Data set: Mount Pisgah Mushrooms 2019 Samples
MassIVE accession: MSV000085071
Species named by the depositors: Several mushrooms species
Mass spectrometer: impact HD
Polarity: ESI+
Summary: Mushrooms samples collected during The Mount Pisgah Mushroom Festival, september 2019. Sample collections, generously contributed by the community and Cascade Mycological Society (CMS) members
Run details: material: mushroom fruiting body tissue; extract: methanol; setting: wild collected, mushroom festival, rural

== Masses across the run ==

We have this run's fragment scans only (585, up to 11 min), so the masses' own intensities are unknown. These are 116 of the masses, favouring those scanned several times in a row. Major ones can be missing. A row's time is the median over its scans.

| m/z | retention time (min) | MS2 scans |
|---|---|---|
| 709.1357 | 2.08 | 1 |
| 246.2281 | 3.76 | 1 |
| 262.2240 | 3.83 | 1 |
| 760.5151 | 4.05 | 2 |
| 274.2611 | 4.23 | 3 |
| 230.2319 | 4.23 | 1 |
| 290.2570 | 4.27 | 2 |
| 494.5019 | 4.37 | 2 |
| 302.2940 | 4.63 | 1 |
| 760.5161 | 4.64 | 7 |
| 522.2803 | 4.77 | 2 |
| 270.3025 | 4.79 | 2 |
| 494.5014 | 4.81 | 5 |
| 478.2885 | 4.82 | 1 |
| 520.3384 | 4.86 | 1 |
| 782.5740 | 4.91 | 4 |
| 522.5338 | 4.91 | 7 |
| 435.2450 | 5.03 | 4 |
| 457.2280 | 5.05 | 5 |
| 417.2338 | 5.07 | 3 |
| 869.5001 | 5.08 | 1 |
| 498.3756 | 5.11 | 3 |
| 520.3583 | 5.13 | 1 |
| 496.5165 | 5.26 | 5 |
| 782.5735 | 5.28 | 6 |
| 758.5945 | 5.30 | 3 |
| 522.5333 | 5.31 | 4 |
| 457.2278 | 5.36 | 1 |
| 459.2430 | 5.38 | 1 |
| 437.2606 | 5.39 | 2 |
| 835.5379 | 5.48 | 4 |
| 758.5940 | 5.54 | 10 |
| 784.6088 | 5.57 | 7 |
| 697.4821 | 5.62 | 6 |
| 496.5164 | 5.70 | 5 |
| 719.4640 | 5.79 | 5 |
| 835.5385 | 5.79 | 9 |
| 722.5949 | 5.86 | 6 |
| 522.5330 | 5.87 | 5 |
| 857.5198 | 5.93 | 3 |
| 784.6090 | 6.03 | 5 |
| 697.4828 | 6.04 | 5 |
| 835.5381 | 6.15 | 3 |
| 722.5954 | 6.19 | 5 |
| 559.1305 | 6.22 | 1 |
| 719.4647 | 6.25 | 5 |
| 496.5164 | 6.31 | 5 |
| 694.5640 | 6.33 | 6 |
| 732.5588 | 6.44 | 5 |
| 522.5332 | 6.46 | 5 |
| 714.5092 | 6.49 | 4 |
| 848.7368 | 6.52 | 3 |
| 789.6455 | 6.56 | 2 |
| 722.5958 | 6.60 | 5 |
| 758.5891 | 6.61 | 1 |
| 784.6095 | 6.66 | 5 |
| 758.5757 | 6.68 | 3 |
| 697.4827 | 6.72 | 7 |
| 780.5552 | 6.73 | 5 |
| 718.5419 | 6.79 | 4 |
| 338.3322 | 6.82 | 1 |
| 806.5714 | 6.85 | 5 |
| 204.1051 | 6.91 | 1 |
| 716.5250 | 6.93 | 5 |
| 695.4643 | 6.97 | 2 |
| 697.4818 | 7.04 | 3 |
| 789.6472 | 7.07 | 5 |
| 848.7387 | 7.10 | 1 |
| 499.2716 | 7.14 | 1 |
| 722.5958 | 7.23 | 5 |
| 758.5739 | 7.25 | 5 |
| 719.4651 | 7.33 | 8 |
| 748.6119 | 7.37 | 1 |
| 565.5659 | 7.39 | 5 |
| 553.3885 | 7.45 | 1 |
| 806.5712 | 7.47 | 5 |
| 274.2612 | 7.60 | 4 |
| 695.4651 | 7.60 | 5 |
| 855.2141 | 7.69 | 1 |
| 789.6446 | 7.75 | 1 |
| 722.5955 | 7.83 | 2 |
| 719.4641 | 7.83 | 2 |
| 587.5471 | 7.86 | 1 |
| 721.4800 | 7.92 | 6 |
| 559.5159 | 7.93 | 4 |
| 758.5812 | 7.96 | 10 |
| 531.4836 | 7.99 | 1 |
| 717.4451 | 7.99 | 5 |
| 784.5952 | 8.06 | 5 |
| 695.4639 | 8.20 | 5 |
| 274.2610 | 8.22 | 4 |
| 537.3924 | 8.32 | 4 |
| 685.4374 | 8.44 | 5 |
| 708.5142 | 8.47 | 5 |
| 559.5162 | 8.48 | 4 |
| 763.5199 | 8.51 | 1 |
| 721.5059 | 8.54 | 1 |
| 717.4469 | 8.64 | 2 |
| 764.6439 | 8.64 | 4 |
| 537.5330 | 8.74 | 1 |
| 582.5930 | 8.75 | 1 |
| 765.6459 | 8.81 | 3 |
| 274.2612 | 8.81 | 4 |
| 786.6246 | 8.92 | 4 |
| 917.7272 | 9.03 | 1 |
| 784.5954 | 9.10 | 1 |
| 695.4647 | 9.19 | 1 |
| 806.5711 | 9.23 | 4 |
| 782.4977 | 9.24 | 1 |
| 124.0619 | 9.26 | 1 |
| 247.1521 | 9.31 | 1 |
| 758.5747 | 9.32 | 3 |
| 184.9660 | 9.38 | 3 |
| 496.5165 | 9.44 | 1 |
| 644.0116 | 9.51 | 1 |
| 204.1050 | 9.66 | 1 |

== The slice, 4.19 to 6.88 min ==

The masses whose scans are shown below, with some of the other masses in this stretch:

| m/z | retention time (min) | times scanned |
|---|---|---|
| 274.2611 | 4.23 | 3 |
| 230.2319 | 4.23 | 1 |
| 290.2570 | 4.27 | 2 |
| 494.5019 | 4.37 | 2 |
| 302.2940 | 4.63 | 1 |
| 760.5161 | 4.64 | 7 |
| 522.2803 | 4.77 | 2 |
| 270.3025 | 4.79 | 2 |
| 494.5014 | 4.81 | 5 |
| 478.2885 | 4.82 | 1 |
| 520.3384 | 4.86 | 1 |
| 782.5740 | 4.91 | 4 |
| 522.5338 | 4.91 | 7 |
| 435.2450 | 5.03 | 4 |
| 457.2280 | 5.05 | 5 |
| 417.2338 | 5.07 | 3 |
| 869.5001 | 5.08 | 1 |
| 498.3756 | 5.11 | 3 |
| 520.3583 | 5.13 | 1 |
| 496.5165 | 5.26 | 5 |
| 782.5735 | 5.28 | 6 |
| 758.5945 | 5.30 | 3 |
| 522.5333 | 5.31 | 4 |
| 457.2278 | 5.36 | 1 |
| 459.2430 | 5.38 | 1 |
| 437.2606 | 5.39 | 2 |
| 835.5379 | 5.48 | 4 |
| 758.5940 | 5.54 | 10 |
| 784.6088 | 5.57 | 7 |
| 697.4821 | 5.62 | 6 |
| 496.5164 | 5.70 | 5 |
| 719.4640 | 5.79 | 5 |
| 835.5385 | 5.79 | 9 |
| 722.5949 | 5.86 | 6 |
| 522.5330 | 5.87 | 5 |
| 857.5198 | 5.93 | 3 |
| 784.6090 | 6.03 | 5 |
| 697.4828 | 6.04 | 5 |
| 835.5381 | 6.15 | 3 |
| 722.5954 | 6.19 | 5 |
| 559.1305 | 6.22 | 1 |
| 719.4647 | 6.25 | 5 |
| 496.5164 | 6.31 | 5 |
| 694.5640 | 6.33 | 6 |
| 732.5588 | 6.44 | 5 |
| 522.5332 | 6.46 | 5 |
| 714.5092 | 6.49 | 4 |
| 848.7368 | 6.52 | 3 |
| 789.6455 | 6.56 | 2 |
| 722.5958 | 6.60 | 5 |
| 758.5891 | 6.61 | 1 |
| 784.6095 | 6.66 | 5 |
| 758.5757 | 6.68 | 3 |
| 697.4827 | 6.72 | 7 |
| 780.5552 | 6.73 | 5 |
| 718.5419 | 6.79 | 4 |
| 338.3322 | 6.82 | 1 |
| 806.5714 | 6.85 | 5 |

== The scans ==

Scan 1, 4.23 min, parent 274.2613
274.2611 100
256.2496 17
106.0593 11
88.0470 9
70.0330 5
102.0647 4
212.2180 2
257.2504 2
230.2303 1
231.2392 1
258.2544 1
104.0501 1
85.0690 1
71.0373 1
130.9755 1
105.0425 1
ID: Precursor loses H2O to 256.2496.

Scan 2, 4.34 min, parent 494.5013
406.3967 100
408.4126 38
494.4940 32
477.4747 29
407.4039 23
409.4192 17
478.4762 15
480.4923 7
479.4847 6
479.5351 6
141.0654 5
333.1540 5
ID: Precursor loses NH3 to 477.4747. Low-mass fragments fit 141.0654 C6H9N2O2+.

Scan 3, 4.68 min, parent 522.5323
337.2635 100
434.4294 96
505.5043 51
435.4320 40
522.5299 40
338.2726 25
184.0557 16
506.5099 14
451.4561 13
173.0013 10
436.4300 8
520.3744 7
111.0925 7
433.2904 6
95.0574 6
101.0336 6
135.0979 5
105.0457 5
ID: Precursor loses NH3 to 505.5043. Low-mass fragments fit 111.0925 C6H11N2+.

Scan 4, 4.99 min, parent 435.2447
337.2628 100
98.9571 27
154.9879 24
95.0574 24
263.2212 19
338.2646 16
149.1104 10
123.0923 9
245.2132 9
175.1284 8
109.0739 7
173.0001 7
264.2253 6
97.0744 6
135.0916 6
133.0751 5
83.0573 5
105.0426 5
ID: Low-mass fragments fit 135.0916 C8H11N2+, 133.0751 C8H9N2+, 123.0923 C7H11N2+.

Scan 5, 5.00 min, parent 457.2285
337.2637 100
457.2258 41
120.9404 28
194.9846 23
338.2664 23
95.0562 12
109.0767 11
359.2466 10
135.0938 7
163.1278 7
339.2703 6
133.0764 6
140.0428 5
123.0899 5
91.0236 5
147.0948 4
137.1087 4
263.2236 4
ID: Low-mass fragments fit 133.0764 C8H9N2+, 109.0767 C6H9N2+.

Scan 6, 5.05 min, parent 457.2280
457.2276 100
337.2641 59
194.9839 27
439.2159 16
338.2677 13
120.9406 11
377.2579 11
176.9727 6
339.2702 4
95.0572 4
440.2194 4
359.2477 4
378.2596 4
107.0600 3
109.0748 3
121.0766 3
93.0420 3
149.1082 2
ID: Precursor loses H2O to 439.2159. Low-mass fragments fit 107.0600 C6H7N2+.

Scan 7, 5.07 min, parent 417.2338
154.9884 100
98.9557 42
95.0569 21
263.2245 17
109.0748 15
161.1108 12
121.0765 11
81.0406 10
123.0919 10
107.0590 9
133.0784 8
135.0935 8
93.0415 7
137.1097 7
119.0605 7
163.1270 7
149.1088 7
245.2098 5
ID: Low-mass fragments fit 123.0919 C7H11N2+, 121.0765 C7H9N2+, 119.0605 C7H7N2+.

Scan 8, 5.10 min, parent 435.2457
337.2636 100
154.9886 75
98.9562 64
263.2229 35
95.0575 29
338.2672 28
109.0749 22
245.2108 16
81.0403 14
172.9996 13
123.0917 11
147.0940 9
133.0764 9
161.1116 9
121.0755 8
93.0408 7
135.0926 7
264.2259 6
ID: Low-mass fragments fit 133.0764 C8H9N2+, 123.0917 C7H11N2+, 121.0755 C7H9N2+.

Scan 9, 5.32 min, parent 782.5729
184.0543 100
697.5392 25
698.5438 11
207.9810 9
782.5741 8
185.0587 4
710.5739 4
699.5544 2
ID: Tentative composition C44H81NO8P+. This ion alone may not settle the call. Much of the strong signal is not assigned to this ion.

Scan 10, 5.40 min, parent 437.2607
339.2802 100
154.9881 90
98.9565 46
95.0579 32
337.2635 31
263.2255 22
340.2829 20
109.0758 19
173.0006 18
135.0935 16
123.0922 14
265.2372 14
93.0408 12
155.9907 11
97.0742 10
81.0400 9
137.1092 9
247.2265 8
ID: Low-mass fragments fit 123.0922 C7H11N2+, 109.0758 C6H9N2+.

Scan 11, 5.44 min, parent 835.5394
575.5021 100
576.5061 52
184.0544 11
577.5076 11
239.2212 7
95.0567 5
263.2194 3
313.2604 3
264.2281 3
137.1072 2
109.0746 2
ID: Tentative composition C43H80O13P+. A better scan would help confirm this.
Peak assignments:
m/z 575.5021 C37H67O4+

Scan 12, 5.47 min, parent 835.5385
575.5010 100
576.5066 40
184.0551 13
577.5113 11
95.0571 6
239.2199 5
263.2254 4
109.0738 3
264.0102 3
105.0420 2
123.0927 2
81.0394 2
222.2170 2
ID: Tentative composition C43H80O13P+. A better scan would help confirm this.
Peak assignments:
m/z 575.5010 C37H67O4+

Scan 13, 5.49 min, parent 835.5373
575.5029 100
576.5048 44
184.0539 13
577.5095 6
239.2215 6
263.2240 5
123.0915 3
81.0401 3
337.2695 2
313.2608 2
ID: Tentative composition C43H80O13P+. A better scan would help confirm this.
Peak assignments:
m/z 575.5029 C37H67O4+

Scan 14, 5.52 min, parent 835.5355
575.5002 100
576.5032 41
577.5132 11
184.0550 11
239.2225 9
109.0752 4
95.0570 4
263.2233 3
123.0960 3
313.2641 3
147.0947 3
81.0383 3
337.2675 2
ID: A weak lead: PI 34:2, C43H79O13P, [M+H]+. A better scan would help confirm this.
Peak assignments:
m/z 575.5002 C37H67O4+

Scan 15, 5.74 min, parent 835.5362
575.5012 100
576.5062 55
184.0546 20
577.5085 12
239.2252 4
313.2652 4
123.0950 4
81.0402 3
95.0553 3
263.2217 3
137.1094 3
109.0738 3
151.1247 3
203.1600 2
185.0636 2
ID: Tentative composition C48H76NaO10+. The call may need more than this one scan.
Ranked candidates for C24H38O5 [2M+Na]+:
3-Dehydrocholic acid, CC(CCC(=O)O)C1CCC2C3C(O)CC4CC(=O)CCC4(C)C3CC(O)C12C: 12%
other: 88%

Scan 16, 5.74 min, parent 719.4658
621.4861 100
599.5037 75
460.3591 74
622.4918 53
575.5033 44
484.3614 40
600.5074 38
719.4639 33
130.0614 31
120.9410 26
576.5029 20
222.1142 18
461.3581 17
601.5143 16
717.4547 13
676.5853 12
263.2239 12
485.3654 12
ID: Probably PA 36:4, C39H69O8P, as [M+Na]+.
Peak assignments:
m/z 461.3581 C27H50NaO4+
m/z 599.5037 C37H68NaO4+ loss of C2HO4P
m/z 621.4861 C39H66NaO4+ loss of H3PO4
m/z 622.4918 C39H67NaO4+•
m/z 719.4639 C39H69NaO8P+ precursor

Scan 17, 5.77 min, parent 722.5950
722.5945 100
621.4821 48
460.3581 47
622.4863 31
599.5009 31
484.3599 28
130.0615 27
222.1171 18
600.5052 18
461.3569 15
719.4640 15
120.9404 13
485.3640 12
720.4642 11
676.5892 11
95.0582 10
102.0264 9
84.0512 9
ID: Precursor loses CH2O2 to 676.5892.

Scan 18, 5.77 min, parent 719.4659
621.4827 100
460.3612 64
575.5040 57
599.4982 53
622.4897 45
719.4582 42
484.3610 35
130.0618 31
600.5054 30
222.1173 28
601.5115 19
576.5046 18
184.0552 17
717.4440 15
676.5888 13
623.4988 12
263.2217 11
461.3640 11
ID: Probably PA 36:4, C39H69O8P, as [M+Na]+.
Peak assignments:
m/z 263.2217 C14H31O4+
m/z 599.4982 C37H68NaO4+ loss of C2HO4P
m/z 621.4827 C39H66NaO4+ loss of H3PO4
m/z 622.4897 C39H67NaO4+•
m/z 623.4988 C39H68NaO4+ loss of HO4P
m/z 719.4582 C39H69NaO8P+ precursor

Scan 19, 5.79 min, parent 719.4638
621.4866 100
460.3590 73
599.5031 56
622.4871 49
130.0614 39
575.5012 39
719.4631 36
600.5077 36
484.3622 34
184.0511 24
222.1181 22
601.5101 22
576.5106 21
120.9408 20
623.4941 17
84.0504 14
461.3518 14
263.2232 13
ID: Probably PA 36:4, C39H69O8P, as [M+Na]+.

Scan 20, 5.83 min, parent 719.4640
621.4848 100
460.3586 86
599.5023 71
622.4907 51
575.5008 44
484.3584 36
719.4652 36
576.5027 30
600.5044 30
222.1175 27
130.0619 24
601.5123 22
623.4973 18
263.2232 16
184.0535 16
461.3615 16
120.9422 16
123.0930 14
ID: Probably PA 36:4, C39H69O8P, as [M+Na]+.
Peak assignments:
m/z 599.5023 C37H68NaO4+ loss of C2HO4P
m/z 621.4848 C39H66NaO4+ loss of H3PO4
m/z 622.4907 C39H67NaO4+•
m/z 719.4652 C39H69NaO8P+ precursor

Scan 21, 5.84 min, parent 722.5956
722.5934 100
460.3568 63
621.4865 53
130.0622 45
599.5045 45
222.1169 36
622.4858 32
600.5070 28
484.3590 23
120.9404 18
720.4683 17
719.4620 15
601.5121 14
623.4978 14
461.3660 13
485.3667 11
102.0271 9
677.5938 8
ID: Not annotated.

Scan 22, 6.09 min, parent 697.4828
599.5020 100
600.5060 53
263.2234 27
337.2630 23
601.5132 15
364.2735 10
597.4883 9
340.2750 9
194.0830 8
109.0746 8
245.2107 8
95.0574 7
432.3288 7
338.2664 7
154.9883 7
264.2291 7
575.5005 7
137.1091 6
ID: C39H70O8P+; most likely C39H69O8P as [M+H]+. No structure assigned.

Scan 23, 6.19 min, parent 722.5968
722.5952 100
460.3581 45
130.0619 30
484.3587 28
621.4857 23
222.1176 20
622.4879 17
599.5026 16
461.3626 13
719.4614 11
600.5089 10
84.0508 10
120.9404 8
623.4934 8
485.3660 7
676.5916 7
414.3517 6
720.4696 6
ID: Precursor loses CH2O2 to 676.5916.

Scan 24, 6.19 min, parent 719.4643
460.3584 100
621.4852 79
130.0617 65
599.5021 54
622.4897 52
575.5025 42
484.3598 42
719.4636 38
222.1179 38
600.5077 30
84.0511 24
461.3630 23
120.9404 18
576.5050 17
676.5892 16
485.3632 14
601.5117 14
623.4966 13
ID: Tentative composition C39H69NaO8P+.
Peak assignments:
m/z 599.5021 C37H68NaO4+ loss of C2HO4P
m/z 621.4852 C39H66NaO4+ loss of H3PO4
m/z 622.4897 C39H67NaO4+•
m/z 719.4636 C39H69NaO8P+ precursor

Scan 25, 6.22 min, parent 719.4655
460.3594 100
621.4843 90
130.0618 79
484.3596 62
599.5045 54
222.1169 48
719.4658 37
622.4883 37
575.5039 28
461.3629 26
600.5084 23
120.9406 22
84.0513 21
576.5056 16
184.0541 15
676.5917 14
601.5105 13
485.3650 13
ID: Tentative composition C39H69NaO8P+.

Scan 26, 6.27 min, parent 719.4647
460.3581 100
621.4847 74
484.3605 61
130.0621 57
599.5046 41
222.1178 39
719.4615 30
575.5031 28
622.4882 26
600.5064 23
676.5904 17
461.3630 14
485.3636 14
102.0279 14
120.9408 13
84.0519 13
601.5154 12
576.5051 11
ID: Tentative composition C39H69NaO8P+.

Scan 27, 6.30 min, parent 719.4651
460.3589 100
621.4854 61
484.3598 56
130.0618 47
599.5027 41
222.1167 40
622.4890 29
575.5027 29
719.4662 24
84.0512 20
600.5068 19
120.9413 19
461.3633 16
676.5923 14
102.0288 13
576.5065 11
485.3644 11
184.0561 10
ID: Tentative composition C39H69NaO8P+.

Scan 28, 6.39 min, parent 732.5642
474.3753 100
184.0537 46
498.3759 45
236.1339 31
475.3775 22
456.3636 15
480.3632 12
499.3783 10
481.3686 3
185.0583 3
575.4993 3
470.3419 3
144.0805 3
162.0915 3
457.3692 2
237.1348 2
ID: Tentative composition C40H78NO10+. A better scan would help confirm this.

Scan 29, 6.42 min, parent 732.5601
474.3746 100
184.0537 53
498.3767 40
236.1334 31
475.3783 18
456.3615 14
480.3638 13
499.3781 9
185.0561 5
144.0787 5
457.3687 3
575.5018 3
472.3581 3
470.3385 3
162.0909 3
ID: Tentative composition C40H78NO10+. A better scan would help confirm this.

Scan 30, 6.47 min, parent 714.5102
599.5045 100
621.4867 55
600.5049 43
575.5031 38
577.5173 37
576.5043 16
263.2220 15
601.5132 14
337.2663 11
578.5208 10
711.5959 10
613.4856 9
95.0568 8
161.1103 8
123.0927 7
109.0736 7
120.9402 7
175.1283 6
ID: Tentative composition C39H73NO8P+. A better scan would help confirm this.
Peak assignments:
m/z 263.2220 C14H31O4+
m/z 575.5031 C37H67O4+ loss of C2H6NO4P
m/z 577.5173 C37H69O4+ loss of C2H4NO4P
m/z 613.4856 C39H65O5+
m/z 621.4867 C34H70O7P+ loss of C5H3NO

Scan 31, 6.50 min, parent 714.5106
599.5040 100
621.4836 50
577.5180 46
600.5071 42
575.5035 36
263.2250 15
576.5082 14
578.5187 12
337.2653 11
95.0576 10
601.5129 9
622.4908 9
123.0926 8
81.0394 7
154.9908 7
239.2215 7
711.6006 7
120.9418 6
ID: Tentative composition C39H73NO8P+. A better scan would help confirm this.
Peak assignments:
m/z 263.2250 C17H29NO+•
m/z 575.5035 C37H67O4+ loss of C2H6NO4P
m/z 577.5180 C37H69O4+ loss of C2H4NO4P
m/z 621.4836 C34H70O7P+ loss of C5H3NO

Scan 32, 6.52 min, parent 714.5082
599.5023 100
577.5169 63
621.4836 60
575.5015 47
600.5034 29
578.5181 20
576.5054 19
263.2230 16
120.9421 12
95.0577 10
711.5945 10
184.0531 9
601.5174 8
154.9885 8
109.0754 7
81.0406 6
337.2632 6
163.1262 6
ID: Probably PE 34:3, C39H72NO8P, as [M+H]+. A better scan would help confirm this.
Peak assignments:
m/z 154.9885 C6H4O3P+
m/z 263.2230 C14H31O4+
m/z 575.5015 C37H67O4+ loss of C2H6NO4P
m/z 577.5169 C37H69O4+ loss of C2H4NO4P
m/z 621.4836 C34H70O7P+ loss of C5H3NO

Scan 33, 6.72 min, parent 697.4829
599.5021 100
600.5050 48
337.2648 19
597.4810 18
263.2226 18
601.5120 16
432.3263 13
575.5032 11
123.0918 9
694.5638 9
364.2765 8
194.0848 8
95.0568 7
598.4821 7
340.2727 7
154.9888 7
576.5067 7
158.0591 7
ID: Probably PA 36:4, C39H69O8P, as [M+H]+.
Peak assignments:
m/z 154.9888 C6H4O3P+
m/z 263.2226 C14H31O4+
m/z 575.5032 C37H67O4+ loss of C2H3O4P
m/z 599.5021 C39H67O4+ loss of H3PO4

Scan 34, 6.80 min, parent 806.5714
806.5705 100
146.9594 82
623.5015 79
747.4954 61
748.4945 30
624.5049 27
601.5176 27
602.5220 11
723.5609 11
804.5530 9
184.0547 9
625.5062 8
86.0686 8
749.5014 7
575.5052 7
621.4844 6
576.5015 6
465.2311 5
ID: Tentative composition C46H81NO8P+.
Peak assignments:
m/z 575.5052 C37H67O4+
m/z 576.5015 C36H66NO4+
m/z 601.5176 C39H69O4+
m/z 747.4954 C43H72O8P+ loss of C3H9N
m/z 748.4945 C42H71NO8P+ loss of C4H10
m/z 806.5705 C46H81NO8P+ precursor

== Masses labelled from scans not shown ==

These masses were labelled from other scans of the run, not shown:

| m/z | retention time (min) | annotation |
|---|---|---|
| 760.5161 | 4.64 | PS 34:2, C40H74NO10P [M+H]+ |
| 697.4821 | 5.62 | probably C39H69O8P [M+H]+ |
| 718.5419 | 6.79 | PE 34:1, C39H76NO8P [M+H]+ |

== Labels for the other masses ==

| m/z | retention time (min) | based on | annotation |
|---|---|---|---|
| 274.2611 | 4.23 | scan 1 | unassigned |
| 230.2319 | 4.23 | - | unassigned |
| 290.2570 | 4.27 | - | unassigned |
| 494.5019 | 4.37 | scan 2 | unassigned |
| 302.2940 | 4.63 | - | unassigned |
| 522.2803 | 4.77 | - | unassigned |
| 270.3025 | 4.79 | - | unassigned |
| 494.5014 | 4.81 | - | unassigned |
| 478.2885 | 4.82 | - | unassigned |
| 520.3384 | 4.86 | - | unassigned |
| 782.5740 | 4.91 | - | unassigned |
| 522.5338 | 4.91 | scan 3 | unassigned |
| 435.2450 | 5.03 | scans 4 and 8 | unassigned |
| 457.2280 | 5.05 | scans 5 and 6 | unassigned |
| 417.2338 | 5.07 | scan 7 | unassigned |
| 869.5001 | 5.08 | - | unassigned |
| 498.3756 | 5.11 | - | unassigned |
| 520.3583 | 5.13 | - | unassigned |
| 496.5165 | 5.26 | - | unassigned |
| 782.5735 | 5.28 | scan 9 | tentatively C44H81NO8P+ (the spectrum may be mixed) |
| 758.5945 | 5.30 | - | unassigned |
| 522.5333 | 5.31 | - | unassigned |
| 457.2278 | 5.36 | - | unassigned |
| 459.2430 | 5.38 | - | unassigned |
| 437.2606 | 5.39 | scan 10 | unassigned |
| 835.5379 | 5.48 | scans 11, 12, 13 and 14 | tentatively PI 34:2, C43H79O13P [M+H]+ |
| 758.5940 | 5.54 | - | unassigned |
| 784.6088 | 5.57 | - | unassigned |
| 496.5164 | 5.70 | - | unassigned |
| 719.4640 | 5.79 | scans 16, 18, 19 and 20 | likely PA 36:4, C39H69O8P [M+Na]+ |
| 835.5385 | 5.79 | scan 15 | tentatively C48H76NaO10+ |
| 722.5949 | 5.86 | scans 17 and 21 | unassigned |
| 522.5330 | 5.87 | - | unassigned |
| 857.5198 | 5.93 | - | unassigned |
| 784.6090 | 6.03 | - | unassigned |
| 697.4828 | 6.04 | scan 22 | probably C39H69O8P [M+H]+ |
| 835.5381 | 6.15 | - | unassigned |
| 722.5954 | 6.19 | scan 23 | unassigned |
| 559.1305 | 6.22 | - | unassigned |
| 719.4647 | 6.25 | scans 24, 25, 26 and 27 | tentatively C39H69NaO8P+ |
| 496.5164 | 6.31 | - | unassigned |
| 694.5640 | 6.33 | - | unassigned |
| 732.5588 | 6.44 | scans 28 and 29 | tentatively C40H78NO10+ |
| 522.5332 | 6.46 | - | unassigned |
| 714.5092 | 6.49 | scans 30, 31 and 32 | likely PE 34:3, C39H72NO8P [M+H]+ |
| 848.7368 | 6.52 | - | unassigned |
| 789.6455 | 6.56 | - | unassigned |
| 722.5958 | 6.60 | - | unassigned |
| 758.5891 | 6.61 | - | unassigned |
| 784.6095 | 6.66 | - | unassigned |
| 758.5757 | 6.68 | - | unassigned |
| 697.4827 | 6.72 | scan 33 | likely PA 36:4, C39H69O8P [M+H]+ |
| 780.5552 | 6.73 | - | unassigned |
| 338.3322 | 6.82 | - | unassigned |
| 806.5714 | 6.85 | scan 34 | tentatively C46H81NO8P+ |